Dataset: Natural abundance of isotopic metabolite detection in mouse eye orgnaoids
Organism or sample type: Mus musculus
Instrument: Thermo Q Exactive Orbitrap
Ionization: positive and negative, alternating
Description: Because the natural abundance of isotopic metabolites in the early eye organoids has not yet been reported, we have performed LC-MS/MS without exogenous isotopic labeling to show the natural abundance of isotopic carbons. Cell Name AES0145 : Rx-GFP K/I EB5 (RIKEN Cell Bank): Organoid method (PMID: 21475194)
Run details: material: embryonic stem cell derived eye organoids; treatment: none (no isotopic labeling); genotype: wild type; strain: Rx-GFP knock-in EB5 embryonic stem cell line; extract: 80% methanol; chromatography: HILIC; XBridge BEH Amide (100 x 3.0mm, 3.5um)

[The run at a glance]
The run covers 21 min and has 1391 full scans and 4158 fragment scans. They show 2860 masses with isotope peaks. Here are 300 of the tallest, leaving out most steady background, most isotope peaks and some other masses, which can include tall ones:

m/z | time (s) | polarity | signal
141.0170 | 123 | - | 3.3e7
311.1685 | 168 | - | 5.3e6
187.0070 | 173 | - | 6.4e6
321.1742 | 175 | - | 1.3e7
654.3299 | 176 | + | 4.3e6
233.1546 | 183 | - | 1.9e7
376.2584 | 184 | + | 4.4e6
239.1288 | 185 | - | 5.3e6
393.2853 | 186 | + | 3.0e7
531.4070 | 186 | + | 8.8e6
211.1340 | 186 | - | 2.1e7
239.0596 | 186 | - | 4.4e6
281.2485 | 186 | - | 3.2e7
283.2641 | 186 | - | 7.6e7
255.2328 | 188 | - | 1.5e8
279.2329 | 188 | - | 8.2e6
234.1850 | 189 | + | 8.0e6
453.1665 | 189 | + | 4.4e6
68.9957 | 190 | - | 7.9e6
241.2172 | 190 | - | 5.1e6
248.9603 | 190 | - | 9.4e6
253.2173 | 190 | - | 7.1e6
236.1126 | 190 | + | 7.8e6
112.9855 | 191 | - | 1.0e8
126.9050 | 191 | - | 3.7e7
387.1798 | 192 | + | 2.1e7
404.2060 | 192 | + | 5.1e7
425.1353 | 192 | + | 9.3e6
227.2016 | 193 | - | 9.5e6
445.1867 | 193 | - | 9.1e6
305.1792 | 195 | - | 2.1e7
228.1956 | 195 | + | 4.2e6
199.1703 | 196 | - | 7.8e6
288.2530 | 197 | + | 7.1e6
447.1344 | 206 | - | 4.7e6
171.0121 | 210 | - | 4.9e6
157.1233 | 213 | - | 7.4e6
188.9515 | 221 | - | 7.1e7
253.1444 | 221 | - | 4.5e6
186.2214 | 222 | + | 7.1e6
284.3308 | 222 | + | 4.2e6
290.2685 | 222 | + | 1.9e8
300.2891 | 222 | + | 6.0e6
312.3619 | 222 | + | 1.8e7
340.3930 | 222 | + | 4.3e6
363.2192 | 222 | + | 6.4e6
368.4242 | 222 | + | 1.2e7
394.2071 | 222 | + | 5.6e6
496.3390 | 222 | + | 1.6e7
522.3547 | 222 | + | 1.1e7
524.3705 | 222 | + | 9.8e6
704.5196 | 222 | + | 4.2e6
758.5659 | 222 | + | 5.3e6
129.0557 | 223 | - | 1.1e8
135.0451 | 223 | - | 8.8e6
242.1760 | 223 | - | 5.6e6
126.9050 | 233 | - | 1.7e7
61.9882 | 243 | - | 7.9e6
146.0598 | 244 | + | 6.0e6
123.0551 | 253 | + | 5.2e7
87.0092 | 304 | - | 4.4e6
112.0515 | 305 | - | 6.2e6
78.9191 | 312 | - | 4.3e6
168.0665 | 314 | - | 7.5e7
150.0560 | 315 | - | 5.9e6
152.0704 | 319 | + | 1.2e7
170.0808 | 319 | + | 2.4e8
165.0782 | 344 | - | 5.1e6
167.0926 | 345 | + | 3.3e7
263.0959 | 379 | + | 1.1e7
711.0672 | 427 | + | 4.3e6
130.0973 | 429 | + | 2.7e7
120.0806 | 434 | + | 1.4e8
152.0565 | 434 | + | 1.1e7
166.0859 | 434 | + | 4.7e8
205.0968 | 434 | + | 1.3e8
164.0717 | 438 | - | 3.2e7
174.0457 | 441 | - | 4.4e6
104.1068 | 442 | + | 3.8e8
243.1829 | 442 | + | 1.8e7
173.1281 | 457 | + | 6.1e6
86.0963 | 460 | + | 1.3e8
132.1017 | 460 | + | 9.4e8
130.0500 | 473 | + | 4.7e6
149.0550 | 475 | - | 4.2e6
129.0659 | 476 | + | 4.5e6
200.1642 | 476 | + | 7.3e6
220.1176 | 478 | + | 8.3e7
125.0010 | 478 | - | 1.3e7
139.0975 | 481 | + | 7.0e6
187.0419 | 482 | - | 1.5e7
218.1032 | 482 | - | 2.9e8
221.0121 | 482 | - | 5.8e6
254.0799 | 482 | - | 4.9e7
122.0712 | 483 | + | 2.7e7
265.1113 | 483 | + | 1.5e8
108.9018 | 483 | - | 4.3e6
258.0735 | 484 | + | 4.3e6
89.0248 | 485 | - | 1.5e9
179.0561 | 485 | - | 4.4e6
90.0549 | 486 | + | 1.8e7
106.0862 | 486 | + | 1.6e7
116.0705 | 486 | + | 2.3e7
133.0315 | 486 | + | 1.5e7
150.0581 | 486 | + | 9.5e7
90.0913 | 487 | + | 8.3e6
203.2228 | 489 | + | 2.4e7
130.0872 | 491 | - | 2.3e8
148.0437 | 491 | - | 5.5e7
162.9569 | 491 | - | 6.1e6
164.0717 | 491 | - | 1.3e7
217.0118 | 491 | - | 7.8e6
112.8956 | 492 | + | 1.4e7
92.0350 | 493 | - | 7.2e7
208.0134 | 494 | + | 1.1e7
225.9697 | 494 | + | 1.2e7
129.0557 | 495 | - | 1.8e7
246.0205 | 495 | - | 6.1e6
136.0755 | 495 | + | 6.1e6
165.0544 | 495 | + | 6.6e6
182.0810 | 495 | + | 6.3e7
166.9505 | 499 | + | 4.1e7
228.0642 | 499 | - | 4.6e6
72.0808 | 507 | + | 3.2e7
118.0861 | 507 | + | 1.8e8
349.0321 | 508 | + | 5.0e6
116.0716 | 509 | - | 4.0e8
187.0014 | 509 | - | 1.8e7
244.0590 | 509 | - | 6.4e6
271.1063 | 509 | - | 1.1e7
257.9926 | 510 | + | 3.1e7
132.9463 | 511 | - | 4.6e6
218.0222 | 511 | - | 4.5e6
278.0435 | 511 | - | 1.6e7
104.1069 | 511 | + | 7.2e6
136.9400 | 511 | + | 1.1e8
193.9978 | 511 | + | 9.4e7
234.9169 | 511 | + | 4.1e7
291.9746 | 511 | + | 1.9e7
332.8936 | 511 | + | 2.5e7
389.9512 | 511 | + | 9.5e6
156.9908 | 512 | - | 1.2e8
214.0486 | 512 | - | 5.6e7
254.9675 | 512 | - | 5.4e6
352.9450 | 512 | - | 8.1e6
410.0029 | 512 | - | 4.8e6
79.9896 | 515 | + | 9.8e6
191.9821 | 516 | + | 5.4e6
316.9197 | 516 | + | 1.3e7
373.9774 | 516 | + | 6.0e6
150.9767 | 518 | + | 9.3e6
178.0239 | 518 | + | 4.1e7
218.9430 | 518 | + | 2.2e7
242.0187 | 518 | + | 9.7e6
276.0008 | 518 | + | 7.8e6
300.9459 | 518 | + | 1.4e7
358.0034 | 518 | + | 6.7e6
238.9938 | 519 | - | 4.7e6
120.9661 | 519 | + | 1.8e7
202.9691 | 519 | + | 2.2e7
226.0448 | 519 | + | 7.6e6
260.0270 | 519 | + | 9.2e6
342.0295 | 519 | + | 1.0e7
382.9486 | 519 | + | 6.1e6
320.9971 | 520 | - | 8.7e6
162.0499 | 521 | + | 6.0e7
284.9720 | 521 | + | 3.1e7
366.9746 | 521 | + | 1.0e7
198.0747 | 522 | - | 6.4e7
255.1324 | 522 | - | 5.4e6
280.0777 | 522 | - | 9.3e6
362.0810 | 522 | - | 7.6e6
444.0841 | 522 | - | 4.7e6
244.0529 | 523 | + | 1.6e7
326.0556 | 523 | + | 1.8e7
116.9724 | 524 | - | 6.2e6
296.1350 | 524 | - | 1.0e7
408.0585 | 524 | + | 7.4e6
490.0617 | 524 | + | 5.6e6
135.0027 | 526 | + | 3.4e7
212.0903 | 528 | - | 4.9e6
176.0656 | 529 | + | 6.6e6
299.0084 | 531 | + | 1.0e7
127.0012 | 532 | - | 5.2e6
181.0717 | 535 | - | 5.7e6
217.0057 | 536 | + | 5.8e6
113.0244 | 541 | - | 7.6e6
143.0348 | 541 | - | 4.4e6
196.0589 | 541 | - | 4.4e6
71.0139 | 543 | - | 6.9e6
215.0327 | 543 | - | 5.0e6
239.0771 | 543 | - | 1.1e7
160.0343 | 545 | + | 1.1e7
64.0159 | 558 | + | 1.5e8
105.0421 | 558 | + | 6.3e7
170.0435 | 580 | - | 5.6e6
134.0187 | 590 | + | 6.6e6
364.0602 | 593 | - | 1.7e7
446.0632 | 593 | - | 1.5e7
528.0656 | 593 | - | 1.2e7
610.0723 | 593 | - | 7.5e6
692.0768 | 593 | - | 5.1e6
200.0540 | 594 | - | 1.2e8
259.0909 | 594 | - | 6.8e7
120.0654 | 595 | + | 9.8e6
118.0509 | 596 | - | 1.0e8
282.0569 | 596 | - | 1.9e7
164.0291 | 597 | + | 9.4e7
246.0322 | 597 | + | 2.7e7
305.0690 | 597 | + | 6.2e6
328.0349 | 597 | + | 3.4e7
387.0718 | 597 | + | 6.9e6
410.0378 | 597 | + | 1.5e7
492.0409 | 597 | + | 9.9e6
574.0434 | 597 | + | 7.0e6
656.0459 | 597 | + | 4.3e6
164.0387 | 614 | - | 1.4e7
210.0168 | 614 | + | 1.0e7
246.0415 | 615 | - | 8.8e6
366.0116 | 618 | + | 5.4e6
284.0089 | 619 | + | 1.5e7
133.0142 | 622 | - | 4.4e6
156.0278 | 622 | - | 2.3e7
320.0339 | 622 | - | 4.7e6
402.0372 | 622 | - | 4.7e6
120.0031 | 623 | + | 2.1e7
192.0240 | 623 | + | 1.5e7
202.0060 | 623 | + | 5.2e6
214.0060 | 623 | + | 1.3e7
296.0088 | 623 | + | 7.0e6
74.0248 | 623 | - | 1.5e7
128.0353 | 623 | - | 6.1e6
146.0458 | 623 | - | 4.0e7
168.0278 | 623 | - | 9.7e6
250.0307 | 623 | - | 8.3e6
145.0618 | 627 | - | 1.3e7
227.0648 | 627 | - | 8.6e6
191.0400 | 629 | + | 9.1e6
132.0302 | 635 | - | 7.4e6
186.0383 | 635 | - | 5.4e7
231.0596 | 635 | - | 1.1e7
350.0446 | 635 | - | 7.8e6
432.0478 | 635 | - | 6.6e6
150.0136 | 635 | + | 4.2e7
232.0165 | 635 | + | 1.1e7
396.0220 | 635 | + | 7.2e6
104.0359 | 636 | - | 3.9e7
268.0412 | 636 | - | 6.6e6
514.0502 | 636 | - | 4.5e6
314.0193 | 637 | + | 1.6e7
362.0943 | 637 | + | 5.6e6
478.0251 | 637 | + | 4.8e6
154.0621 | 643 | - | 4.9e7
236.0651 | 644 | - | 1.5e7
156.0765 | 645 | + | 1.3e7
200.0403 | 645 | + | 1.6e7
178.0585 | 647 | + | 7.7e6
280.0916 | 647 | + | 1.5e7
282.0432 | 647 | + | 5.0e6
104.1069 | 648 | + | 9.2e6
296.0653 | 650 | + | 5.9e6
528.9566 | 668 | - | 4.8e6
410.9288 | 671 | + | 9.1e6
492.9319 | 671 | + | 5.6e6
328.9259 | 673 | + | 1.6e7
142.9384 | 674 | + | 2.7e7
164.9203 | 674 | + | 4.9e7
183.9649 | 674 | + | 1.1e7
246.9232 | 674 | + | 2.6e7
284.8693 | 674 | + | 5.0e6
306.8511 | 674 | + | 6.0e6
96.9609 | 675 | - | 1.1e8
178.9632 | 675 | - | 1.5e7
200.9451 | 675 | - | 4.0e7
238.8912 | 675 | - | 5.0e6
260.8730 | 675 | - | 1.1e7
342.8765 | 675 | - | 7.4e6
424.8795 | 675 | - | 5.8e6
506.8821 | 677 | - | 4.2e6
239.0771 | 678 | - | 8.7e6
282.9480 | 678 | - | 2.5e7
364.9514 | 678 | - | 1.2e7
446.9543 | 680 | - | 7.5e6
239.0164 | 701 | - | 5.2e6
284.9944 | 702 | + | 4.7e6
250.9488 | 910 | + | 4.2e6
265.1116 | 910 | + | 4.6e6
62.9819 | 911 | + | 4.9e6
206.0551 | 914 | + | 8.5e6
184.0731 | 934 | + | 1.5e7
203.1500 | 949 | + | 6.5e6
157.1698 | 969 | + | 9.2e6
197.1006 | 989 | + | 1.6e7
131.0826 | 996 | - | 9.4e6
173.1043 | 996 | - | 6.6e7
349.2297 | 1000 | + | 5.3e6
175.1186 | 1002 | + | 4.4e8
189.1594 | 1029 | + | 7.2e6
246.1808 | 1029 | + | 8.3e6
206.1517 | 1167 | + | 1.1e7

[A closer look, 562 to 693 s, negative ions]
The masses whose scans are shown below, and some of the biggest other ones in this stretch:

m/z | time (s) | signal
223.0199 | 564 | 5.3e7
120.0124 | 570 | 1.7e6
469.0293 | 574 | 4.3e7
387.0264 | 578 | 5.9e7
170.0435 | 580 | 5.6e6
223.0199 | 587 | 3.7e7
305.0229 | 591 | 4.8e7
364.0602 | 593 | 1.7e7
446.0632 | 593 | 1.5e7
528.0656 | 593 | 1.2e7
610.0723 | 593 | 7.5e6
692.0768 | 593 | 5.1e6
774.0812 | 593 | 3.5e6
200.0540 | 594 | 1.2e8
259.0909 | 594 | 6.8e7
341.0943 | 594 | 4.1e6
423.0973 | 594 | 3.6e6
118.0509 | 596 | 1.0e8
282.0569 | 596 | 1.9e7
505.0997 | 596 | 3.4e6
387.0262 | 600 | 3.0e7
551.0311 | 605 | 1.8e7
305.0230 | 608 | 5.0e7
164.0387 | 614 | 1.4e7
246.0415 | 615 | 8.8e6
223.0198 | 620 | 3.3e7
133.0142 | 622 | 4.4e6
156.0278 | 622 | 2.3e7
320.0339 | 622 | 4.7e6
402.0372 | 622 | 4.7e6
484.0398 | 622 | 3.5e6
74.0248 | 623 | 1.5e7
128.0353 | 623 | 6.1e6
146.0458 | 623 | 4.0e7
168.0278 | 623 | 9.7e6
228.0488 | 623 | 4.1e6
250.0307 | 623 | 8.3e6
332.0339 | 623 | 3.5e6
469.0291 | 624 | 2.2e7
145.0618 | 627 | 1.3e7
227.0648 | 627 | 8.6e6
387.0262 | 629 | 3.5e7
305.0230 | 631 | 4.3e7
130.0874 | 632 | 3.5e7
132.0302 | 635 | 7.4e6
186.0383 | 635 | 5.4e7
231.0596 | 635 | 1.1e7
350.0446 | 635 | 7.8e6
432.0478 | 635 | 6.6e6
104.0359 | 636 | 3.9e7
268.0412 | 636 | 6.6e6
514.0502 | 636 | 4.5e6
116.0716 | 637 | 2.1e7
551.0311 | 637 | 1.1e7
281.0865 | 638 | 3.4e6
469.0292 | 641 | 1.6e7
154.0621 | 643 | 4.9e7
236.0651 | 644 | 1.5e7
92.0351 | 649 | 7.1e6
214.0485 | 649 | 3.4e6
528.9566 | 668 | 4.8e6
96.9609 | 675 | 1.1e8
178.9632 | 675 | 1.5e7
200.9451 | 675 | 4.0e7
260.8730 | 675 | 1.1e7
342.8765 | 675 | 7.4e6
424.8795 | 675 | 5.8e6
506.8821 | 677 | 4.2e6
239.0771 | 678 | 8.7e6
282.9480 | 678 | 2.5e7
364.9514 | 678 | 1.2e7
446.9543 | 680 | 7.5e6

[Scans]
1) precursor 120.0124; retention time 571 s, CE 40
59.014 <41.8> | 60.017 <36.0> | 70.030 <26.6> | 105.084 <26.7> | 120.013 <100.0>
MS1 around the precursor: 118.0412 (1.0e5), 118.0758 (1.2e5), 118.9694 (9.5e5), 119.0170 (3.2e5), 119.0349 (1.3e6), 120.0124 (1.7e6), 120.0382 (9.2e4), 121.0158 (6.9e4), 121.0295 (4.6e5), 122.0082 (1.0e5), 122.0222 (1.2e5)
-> Likely formula C3H7NO2S ([M-H]-, ion C3H6NO2S-). Estimated probability 0.77.
Annotated peaks:
  59.014 C2H3O2- (loss of CH3NS)
  70.030 C3H4NO- (loss of H2OS)
  120.013 C3H6NO2S- precursor
Ranked candidates for C3H7NO2S [M-H]-:
  Cysteine, NC(CS)C(=O)O (0.12)
  N-hydroxy-N-sulfanylpropanamide, CCC(=O)N(O)S (0.03)
  other (0.85)

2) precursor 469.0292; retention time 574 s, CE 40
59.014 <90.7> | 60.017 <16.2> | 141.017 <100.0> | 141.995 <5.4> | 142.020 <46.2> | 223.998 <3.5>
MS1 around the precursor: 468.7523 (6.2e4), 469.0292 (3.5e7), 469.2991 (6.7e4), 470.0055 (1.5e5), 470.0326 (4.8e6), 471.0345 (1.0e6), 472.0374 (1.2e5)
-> Likely salt cluster ion: C12H18O12Na5-. Estimated probability 0.61.

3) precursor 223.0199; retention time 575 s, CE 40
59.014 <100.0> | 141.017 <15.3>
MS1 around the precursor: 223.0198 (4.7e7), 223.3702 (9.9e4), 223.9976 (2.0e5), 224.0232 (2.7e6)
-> Likely salt cluster ion: C6H9O6Na2-. Estimated probability 0.97.

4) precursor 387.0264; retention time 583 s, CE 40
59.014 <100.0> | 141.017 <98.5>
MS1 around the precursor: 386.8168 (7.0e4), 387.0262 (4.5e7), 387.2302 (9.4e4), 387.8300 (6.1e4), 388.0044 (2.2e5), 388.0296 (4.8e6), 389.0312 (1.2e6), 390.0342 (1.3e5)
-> Likely salt cluster ion: C10H15O10Na4-. Estimated probability 0.95.

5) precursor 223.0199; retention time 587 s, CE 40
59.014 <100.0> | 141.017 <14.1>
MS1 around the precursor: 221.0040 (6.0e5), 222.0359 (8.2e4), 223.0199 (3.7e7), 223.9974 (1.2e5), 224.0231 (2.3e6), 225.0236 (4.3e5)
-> Likely salt cluster ion: C6H9O6Na2-. Estimated probability 0.97.

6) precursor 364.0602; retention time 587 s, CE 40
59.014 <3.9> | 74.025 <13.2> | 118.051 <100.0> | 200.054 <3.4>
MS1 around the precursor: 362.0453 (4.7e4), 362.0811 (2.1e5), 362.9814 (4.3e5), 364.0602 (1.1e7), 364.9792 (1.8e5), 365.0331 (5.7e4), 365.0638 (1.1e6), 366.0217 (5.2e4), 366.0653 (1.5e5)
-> Ranked ion formulas (unconfirmed): C15H14N3O6S-, score 0.69. The first would be C15H15N3O6S as [M-H]-. Under C15H14N3O6S-: fragment formulas: 118.051 C4H8NO3-, 74.025 C2H4NO2-.

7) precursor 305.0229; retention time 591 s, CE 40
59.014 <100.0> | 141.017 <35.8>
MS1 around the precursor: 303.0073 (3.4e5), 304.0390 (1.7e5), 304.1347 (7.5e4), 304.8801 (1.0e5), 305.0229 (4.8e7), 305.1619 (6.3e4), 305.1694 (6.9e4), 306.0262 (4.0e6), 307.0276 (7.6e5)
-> Likely salt cluster ion: C8H12O8Na3-. Estimated probability 0.97.

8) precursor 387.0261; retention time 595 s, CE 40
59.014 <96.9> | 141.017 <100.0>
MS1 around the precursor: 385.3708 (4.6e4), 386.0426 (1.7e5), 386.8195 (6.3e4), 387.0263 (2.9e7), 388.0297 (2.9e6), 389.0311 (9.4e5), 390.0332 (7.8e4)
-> Likely salt cluster ion: C10H15O10Na4-. Estimated probability 0.95.

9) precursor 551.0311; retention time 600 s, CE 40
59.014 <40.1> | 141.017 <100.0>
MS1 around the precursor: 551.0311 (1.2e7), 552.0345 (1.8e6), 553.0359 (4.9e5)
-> Likely salt cluster ion: C14H21O14Na6-. Estimated probability 0.94.

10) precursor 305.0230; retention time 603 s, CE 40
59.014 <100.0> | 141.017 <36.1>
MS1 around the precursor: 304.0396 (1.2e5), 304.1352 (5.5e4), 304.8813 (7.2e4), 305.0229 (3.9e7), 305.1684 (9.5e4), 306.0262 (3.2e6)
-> Likely salt cluster ion: C8H12O8Na3-. Estimated probability 0.97.

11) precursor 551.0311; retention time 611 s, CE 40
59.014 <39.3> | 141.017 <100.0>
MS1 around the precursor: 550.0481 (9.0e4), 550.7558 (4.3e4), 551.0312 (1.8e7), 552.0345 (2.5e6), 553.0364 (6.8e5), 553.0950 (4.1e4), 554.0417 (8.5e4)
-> Likely salt cluster ion: C14H21O14Na6-. Estimated probability 0.94.

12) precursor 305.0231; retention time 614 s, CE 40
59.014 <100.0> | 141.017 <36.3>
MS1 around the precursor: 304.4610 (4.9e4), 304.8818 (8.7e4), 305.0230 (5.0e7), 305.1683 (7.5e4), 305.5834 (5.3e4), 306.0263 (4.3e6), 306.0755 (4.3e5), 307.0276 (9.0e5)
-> Likely salt cluster ion: C8H12O8Na3-. A better scan would help confirm this. Estimated probability 0.95.

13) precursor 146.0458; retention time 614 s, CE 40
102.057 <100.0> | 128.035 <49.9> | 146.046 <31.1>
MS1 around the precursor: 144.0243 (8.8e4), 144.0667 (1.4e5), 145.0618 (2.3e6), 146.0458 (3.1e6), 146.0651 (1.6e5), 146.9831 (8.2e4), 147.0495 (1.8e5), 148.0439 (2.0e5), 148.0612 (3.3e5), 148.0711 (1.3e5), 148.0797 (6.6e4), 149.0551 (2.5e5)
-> [M-H]- of C5H9NO4; best candidate, uncertain: glutamic acid, NC(CCC(=O)O)C(=O)O. Estimated probability 0.68. Class: Carboxylic acids and derivatives.
Annotated peaks:
  102.057 C4H8NO2- (loss of CO2)
  128.035 C5H6NO3- (loss of H2O)
  146.046 C5H8NO4- precursor
Ranked candidates for C5H9NO4 [M-H]-:
  glutamic acid, NC(CCC(=O)O)C(=O)O (0.68)
  other (0.32)

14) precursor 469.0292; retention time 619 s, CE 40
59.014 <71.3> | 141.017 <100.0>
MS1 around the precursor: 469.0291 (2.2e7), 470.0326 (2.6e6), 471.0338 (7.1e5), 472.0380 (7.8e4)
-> Likely salt cluster ion: C12H18O12Na5-. Estimated probability 0.92.

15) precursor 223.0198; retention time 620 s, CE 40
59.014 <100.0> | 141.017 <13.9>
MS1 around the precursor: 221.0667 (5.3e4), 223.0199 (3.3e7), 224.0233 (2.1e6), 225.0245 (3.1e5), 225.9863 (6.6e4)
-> Likely salt cluster ion: C6H9O6Na2-. Estimated probability 0.97.

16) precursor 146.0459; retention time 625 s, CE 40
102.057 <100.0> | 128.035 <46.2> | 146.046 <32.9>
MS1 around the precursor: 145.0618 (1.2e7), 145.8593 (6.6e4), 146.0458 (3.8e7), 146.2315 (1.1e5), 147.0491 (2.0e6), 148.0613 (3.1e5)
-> [M-H]- of C5H9NO4; best candidate, uncertain: glutamic acid, NC(CCC(=O)O)C(=O)O. Estimated probability 0.68.
Annotated peaks:
  102.057 C4H8NO2- (loss of CO2)
  128.035 C5H6NO3- (loss of H2O)
  146.046 C5H8NO4- precursor
Ranked candidates for C5H9NO4 [M-H]-:
  glutamic acid, NC(CCC(=O)O)C(=O)O (0.68)
  other (0.32)

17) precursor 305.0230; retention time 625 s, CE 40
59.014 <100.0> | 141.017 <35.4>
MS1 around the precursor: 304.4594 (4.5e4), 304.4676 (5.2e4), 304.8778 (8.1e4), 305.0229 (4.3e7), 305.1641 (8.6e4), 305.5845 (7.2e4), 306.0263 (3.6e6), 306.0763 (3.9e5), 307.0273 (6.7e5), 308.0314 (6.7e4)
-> Likely salt cluster ion: C8H12O8Na3-. Estimated probability 0.97.

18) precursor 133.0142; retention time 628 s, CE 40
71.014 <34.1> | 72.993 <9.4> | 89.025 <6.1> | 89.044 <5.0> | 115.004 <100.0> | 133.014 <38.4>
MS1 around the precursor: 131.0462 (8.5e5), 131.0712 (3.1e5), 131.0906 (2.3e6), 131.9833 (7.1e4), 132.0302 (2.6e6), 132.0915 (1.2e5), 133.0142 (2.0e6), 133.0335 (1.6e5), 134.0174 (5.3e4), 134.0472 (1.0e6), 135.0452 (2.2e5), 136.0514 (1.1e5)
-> Ion formula C4H5O5-; adduct and structure open. Estimated probability 1.00. Class: Hydroxy acids and derivatives.
Annotated peaks:
  71.014 C3H3O2- (loss of CH2O3)
  72.993 C2HO3- (loss of C2H4O2)
  89.025 C3H5O3- (loss of CO2)
  115.004 C4H3O4- (loss of H2O)
  133.014 C4H5O5- precursor

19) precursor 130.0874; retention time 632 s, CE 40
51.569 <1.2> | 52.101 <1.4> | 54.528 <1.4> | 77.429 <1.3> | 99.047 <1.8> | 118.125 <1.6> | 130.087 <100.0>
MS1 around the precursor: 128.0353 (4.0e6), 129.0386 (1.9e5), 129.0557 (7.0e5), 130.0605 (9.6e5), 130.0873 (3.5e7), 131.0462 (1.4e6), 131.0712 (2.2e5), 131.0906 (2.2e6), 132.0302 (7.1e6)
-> Ion formula C6H12NO2-; adduct and structure open. A better scan would help confirm this.

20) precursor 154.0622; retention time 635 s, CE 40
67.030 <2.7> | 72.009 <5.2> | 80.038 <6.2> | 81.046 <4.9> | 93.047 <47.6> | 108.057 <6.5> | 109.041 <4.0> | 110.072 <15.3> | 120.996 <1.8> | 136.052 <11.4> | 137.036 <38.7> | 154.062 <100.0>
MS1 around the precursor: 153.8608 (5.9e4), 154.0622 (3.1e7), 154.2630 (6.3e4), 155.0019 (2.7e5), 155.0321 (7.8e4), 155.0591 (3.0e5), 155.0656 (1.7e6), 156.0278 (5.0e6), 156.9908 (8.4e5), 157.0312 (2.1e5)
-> Level 2: histidine | C6H9N3O2 | [M-H]- | NC(Cc1cnc[nH]1)C(=O)O.
Annotated peaks:
  67.030 C3H3N2- (loss of C3H5NO2)
  72.009 C2H2NO2- (loss of C4H6N2)
  80.038 C4H4N2-•
  81.046 C4H5N2- (loss of C2H3NO2)
  93.047 C5H5N2- (loss of CH3NO2)
  108.057 C5H6N3- (loss of CH2O2)
  109.041 C5H5N2O- (loss of CH3NO)
  110.072 C5H8N3- (loss of CO2)
  136.052 C6H6N3O- (loss of H2O)
  137.036 C6H5N2O2- (loss of NH3)
  154.062 C6H8N3O2- precursor

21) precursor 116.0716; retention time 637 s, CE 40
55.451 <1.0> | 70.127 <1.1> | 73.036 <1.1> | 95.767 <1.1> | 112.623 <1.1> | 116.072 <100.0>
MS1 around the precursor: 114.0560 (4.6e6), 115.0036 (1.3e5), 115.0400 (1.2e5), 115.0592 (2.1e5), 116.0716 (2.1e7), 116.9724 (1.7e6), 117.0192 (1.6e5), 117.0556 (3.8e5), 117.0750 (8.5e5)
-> Ion formula C5H10NO2-; adduct and structure open. A better scan would help confirm this.

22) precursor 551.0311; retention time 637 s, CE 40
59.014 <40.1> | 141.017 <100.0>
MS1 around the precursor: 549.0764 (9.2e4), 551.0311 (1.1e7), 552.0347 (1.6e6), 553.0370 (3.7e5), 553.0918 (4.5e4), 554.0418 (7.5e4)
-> Likely salt cluster ion: C14H21O14Na6-. Estimated probability 0.94.

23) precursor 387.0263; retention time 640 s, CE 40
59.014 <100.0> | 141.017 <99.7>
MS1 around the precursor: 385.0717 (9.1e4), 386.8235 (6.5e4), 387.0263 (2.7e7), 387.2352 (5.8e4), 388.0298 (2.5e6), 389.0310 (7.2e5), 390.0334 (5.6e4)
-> Likely salt cluster ion: C10H15O10Na4-. Estimated probability 0.95.

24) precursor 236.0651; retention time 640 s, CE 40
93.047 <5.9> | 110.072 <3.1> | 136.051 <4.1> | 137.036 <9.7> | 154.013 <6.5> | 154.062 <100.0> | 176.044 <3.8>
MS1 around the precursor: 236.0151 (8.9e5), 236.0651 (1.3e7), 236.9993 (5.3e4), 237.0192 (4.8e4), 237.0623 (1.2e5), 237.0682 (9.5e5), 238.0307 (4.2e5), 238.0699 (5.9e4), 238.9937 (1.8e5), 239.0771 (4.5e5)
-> Appears at about the same time as scan 20, and together they fit one molecule, C6H9N3O2, as [M-H]- there and [M-H+CH3COONa]- here. Without that clue: By mass alone: 154.062 C6H8N3O2-. Ranked ion formulas (unconfirmed): C8H9F3N3O2-, score 0.44.

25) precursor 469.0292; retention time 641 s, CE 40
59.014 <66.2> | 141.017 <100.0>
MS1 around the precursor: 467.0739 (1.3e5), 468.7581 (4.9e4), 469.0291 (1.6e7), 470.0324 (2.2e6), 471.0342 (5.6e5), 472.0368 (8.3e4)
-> Likely salt cluster ion: C12H18O12Na5-. Estimated probability 0.92.

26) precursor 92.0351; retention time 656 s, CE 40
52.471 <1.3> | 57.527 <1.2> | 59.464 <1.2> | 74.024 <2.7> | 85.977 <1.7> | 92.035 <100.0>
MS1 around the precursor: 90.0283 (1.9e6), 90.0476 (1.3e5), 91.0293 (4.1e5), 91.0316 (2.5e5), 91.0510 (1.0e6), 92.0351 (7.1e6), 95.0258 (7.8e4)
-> Best ion formula, uncertain: C2H6NO3-. A better scan would help confirm this.

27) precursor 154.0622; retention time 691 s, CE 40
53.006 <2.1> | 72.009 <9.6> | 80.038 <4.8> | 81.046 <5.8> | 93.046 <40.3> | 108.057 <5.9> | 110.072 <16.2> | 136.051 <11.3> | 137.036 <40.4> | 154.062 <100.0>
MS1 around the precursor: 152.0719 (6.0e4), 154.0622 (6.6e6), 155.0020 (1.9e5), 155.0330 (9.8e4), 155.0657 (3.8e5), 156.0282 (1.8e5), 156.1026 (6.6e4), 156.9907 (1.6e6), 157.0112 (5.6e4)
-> C6H9N3O2, seen as [M-H]-. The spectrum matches histidine, NC(Cc1cnc[nH]1)C(=O)O (MSI level 2).
Annotated peaks:
  72.009 C2H2NO2- (loss of C4H6N2)
  80.038 C4H4N2-•
  81.046 C4H5N2- (loss of C2H3NO2)
  93.046 C5H5N2- (loss of CH3NO2)
  108.057 C5H6N3- (loss of CH2O2)
  110.072 C5H8N3- (loss of CO2)
  136.051 C6H6N3O- (loss of H2O)
  137.036 C6H5N2O2- (loss of NH3)
  154.062 C6H8N3O2- precursor

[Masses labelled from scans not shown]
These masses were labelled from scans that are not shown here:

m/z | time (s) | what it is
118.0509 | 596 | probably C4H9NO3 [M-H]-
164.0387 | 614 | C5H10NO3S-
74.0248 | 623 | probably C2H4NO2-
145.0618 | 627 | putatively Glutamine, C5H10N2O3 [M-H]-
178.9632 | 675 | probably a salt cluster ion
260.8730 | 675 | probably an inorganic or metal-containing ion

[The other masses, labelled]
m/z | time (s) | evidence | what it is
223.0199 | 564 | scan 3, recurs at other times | probably a salt cluster ion (perhaps background, or a peak's tail)
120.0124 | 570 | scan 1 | probably C3H7NO2S [M-H]-
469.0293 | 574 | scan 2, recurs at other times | probably a salt cluster ion (perhaps background, or a peak's tail)
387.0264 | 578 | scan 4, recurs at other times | probably a salt cluster ion (perhaps background, or a peak's tail)
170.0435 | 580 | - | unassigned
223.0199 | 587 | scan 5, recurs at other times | probably a salt cluster ion (perhaps background, or a peak's tail)
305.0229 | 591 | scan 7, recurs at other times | probably a salt cluster ion (perhaps background, or a peak's tail)
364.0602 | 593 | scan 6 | unassigned
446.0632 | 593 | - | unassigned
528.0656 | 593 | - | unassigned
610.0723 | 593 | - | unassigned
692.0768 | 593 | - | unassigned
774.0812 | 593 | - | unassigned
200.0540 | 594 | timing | probably [M-H+CH3COONa]- of the molecule that gives 118.0509 (C4H9NO3)
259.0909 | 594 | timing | probably [2M+Na-2H]- of the molecule that gives 118.0509 (C4H9NO3)
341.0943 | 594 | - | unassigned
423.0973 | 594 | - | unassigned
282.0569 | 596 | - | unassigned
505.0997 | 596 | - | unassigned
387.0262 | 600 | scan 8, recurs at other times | probably a salt cluster ion (perhaps background, or a peak's tail)
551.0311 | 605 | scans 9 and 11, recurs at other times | probably a salt cluster ion (perhaps background, or a peak's tail)
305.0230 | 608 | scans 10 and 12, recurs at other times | probably a salt cluster ion (perhaps background, or a peak's tail)
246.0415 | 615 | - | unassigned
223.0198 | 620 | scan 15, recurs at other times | probably a salt cluster ion (perhaps background, or a peak's tail)
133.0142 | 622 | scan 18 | C4H5O5-
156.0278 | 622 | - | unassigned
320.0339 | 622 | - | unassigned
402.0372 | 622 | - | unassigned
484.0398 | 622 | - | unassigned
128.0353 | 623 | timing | probably [M-H-H2O]- of the molecule that gives 146.0458 (tentatively glutamic acid)
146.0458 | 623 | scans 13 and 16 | tentatively glutamic acid, C5H9NO4 [M-H]-
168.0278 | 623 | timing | probably [M+Na-2H]- of the molecule that gives 146.0458 (tentatively glutamic acid)
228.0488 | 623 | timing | probably [M-H+CH3COONa]- of the molecule that gives 146.0458 (tentatively glutamic acid)
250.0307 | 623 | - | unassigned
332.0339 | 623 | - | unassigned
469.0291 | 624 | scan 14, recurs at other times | probably a salt cluster ion (perhaps background, or a peak's tail)
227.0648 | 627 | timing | probably [M-H+CH3COONa]- of the molecule that gives 145.0618 (putatively Glutamine)
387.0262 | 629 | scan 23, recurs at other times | probably a salt cluster ion (perhaps background, or a peak's tail)
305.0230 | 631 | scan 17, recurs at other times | probably a salt cluster ion (perhaps background, or a peak's tail)
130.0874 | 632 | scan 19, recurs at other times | probably C6H12NO2- (perhaps background, or a peak's tail)
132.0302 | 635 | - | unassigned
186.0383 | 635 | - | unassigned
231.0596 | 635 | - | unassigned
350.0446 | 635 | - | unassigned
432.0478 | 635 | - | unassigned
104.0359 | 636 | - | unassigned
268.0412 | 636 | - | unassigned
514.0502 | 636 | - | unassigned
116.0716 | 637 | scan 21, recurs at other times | probably C5H10NO2- (perhaps background, or a peak's tail)
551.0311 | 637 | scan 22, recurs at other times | probably a salt cluster ion (perhaps background, or a peak's tail)
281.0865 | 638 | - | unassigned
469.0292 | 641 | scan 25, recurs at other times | probably a salt cluster ion (perhaps background, or a peak's tail)
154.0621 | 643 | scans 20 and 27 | putatively histidine, C6H9N3O2 [M-H]-
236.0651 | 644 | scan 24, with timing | probably [M-H+CH3COONa]- of the molecule that gives 154.0621 (putatively histidine)
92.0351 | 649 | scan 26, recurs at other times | tentatively C2H6NO3- (perhaps background, or a peak's tail)
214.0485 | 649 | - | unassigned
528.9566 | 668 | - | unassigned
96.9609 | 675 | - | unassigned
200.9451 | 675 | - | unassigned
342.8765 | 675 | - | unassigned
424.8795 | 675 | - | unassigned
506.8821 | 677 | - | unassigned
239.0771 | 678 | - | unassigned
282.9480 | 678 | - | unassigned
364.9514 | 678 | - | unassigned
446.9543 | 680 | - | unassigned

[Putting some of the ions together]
- At 596 s, 3 masses probably come from one molecule, C4H9NO3: 118.0509 [M-H]-, 200.0540 [M-H+CH3COONa]- and 259.0909 [2M+Na-2H]-.
- At 623 s, 4 masses probably come from one molecule, tentatively glutamic acid (C5H9NO4): 146.0458 [M-H]-, 168.0278 [M+Na-2H]-, 228.0488 [M-H+CH3COONa]- and 128.0353 [M-H-H2O]-.
- At 627 s, 2 masses probably come from one molecule, putatively Glutamine (C5H10N2O3): 145.0618 [M-H]- and 227.0648 [M-H+CH3COONa]-.
- At 643 s, 2 masses probably come from one molecule, putatively histidine (C6H9N3O2): 154.0621 [M-H]- and 236.0651 [M-H+CH3COONa]-.